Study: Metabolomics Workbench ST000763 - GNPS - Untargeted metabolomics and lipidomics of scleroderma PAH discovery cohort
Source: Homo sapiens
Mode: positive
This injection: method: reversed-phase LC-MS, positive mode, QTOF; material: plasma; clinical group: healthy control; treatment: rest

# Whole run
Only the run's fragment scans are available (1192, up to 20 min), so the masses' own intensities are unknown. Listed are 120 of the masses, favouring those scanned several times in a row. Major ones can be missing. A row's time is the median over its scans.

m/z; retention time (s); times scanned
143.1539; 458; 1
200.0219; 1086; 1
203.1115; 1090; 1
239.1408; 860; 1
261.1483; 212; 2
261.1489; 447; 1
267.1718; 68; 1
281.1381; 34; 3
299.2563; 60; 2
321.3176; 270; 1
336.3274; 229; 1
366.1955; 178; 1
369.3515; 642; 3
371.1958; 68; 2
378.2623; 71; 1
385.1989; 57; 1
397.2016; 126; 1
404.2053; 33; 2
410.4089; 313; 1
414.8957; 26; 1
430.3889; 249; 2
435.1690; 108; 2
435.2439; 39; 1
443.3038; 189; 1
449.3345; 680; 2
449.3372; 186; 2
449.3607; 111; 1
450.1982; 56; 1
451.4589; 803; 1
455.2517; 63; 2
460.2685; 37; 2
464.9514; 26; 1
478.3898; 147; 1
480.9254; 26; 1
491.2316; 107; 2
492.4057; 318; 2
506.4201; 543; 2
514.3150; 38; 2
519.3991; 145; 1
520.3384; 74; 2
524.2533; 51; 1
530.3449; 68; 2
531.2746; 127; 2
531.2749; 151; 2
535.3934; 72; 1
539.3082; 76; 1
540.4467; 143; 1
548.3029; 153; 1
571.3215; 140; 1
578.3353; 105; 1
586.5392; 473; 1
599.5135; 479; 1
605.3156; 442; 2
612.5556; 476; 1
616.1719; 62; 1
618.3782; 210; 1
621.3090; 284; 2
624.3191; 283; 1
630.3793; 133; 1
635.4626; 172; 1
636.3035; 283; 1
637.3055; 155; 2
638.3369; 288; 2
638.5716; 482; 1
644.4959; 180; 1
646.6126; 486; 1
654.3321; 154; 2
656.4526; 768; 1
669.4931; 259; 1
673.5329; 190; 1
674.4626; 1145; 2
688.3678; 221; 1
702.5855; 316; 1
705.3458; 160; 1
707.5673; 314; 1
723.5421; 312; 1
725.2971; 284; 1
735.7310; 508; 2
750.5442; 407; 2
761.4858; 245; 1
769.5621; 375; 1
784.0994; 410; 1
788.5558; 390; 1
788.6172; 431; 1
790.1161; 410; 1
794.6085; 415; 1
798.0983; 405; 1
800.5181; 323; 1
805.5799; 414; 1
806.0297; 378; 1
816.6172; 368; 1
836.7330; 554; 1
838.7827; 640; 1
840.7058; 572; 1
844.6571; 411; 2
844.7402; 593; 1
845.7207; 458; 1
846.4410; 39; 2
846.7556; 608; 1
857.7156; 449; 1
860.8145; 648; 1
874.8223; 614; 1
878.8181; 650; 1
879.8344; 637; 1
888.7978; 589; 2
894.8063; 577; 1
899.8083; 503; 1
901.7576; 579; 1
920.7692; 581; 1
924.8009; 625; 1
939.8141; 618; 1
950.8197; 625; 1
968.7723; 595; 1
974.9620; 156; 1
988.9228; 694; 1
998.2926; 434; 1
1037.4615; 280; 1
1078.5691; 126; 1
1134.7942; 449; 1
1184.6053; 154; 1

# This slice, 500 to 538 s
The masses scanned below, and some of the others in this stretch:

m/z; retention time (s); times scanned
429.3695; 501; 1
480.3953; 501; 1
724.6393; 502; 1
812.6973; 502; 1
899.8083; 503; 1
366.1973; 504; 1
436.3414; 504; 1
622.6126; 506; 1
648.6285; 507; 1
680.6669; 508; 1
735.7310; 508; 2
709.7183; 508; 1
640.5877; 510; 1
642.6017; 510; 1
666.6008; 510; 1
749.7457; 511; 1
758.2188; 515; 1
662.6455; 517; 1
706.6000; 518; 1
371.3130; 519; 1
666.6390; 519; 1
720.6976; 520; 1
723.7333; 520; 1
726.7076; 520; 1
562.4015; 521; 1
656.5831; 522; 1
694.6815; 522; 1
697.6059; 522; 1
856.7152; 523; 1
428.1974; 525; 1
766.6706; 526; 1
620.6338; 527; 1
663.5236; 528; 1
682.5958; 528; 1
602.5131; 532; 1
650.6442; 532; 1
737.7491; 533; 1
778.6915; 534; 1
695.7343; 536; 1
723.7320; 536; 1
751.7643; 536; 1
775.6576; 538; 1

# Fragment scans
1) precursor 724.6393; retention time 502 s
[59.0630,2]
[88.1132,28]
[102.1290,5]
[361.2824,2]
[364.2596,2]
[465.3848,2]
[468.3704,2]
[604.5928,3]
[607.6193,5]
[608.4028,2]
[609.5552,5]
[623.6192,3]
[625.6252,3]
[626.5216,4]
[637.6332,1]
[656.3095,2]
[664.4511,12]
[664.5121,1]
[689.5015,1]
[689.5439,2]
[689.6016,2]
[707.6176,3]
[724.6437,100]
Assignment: Precursor loses NH3 to 707.6176. Small ions: 102.1290 C6H16N+, 88.1132 C5H14N+.

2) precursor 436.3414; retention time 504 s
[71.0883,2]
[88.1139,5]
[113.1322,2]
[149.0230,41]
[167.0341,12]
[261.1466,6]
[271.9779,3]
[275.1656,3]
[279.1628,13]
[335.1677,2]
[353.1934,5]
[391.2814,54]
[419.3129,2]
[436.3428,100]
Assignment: Composition C26H46NO4+; not identified further. This scan alone may not settle the call.

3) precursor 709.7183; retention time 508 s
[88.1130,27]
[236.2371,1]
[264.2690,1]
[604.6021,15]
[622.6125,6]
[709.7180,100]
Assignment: Small ions: 88.1130 C5H14N+. Formula candidates: C45H93N2O3+, score 0.15.

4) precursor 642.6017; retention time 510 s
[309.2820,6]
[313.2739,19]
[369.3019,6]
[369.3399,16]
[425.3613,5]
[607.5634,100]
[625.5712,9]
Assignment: Formula candidates: C39H80NO5+, score 0.57. The first would be C39H76O5 as [M+NH4]+. If C39H80NO5+: assigned product ions: 607.5634 C39H75O4+, 313.2739 C19H37O3+.

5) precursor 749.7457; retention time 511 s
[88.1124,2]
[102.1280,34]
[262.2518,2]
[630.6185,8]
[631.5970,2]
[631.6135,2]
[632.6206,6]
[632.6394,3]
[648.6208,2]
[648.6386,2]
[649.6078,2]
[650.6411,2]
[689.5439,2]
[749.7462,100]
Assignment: Small ions: 102.1280 C6H16N+. Formula candidates: C48H97N2O3+, score 0.12.

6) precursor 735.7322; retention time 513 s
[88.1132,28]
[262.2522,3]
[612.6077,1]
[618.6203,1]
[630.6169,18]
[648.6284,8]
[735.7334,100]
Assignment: Small ions: 88.1132 C5H14N+. Formula candidates: C47H95N2O3+, score 0.15.

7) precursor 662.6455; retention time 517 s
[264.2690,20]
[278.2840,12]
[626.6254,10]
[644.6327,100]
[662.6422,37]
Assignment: A weak lead: Cer 43:2;O2, C43H83NO3, [M+H]+. Estimated probability 0.58.
Peak assignments:
- m/z 662.6422 C43H84NO3+ precursor
- m/z 644.6327 C43H82NO2+ loss of H2O
- m/z 626.6254 C43H80NO+ loss of 2 H2O
- m/z 278.2840 C19H36N+
- m/z 264.2690 C18H34N+

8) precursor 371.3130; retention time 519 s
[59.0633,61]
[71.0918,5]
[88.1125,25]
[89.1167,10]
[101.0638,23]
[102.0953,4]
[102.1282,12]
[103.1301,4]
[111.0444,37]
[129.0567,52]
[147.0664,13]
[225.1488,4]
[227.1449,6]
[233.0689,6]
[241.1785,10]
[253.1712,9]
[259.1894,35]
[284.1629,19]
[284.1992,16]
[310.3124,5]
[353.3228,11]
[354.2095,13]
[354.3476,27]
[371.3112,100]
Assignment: Small ions: 102.1282 C6H16N+, 88.1125 C5H14N+.

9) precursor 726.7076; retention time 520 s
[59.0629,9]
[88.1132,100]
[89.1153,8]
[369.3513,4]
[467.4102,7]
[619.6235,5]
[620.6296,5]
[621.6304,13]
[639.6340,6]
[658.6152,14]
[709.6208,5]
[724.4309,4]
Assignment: Tentative composition C49H92NO2+. This scan alone may not settle the call. Estimated probability 0.72.
Peak assignments:
- m/z 369.3513 C27H45+

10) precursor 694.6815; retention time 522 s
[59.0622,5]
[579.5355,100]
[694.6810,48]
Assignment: Reads as inorganic or metal-containing ion. Estimated probability 0.80.

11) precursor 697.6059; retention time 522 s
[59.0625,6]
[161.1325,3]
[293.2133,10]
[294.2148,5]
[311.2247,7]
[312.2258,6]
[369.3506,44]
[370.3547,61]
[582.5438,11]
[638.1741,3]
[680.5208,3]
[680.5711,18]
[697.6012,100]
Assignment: Reads as inorganic or metal-containing ion. This scan alone may not settle the call. Estimated probability 0.78.

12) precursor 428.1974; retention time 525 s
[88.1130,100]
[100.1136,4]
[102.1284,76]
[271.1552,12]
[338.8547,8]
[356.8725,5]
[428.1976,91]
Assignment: Small ions: 102.1284 C6H16N+, 88.1130 C5H14N+.

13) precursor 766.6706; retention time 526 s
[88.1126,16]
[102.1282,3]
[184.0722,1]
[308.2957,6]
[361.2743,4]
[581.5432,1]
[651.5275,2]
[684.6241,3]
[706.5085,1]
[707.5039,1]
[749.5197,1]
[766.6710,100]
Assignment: Small ions: 102.1282 C6H16N+, 88.1126 C5H14N+.

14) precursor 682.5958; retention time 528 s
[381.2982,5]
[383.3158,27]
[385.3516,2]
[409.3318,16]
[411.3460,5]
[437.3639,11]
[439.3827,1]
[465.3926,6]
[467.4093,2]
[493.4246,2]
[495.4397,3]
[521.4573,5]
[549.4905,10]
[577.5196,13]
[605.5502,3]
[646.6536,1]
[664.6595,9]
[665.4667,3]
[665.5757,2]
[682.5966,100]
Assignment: Lipid: TG 38:1 (C41H76O6, [M+NH4]+). Only the total of carbons and double bonds is known.
Peak assignments:
- m/z 682.5966 C41H80NO6+ precursor
- m/z 665.5757 C41H77O6+ loss of NH3
- m/z 605.5502 C39H73O4+ loss of C2H7NO2
- m/z 577.5196 C37H69O4+ loss of C4H11NO2
- m/z 549.4905 C35H65O4+ loss of C6H15NO2
- m/z 521.4573 C33H61O4+ loss of C8H19NO2
- m/z 495.4397 C31H59O4+ loss of C10H21NO2
- m/z 493.4246 C31H57O4+ loss of C10H23NO2
- m/z 467.4093 C29H55O4+
- m/z 465.3926 C29H53O4+
- m/z 437.3639 C27H49O4+
- m/z 411.3460 C25H47O4+
- m/z 409.3318 C25H45O4+
- m/z 383.3158 C23H43O4+

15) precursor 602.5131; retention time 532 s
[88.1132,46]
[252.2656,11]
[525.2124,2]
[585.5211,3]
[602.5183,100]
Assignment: Small ions: 88.1132 C5H14N+. Formula candidates: C38H68NO4+, score 0.24.

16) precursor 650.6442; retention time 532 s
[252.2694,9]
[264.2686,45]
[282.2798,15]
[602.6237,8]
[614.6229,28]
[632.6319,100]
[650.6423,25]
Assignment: Level 3: Cer 18:1;O2/24:0 | C42H83NO3 | [M+H]+.
Peak assignments:
- m/z 650.6423 C42H84NO3+ precursor
- m/z 632.6319 C42H82NO2+ loss of H2O
- m/z 614.6229 C42H80NO+ loss of 2 H2O
- m/z 602.6237 C41H80NO+ loss of CH4O2
- m/z 282.2798 C18H36NO+
- m/z 264.2686 C18H34N+
- m/z 252.2694 C17H34N+

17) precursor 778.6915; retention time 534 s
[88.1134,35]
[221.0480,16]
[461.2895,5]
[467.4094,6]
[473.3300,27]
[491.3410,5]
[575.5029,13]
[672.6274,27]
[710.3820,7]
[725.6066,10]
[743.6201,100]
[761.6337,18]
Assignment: Tentative composition C48H92NO6+.

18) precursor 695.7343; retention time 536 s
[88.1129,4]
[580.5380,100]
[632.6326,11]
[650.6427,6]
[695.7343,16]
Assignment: Reads as inorganic or metal-containing ion. Estimated probability 0.80.

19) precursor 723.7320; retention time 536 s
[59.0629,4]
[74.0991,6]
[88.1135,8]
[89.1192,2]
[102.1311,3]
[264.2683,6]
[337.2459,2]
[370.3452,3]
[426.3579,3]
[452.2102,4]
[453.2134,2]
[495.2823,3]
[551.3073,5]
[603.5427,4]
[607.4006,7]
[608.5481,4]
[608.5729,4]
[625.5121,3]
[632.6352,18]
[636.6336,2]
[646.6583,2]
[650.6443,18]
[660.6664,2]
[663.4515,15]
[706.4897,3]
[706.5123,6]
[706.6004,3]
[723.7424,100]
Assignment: Tentative composition C46H95N2O3+.

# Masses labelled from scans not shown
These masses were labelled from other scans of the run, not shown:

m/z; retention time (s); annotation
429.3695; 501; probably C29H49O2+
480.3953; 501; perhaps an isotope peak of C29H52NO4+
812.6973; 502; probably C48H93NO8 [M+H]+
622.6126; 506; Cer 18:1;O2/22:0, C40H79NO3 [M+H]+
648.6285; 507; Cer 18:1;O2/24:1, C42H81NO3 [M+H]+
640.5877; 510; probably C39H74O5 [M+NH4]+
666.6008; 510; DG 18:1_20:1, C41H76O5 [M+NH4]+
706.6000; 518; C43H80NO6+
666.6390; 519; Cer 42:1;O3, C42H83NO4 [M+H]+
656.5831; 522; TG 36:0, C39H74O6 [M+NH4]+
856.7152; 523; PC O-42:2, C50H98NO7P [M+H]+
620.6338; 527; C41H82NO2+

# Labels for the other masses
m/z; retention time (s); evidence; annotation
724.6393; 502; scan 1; unknown
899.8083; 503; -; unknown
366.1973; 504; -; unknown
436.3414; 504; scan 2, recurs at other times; probably C26H46NO4+ (perhaps background, or a peak's tail)
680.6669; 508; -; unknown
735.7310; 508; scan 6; unknown
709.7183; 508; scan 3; unknown
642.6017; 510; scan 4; unknown
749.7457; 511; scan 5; unknown
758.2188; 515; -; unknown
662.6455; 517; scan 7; tentatively Cer 43:2;O2, C43H83NO3 [M+H]+
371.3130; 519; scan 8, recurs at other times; unknown (perhaps background, or a peak's tail)
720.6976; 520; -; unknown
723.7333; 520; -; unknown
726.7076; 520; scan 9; tentatively C49H92NO2+
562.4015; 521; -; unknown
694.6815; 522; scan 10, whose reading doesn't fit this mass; unknown
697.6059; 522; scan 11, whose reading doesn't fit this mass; unknown
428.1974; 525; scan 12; unknown
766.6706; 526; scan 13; unknown
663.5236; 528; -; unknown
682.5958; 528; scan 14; TG 38:1, C41H76O6 [M+NH4]+
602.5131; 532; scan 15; unknown
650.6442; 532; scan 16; Cer 18:1;O2/24:0, C42H83NO3 [M+H]+
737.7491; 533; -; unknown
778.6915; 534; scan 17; tentatively C48H92NO6+
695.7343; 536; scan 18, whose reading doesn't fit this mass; unknown
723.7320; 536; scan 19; tentatively C46H95N2O3+
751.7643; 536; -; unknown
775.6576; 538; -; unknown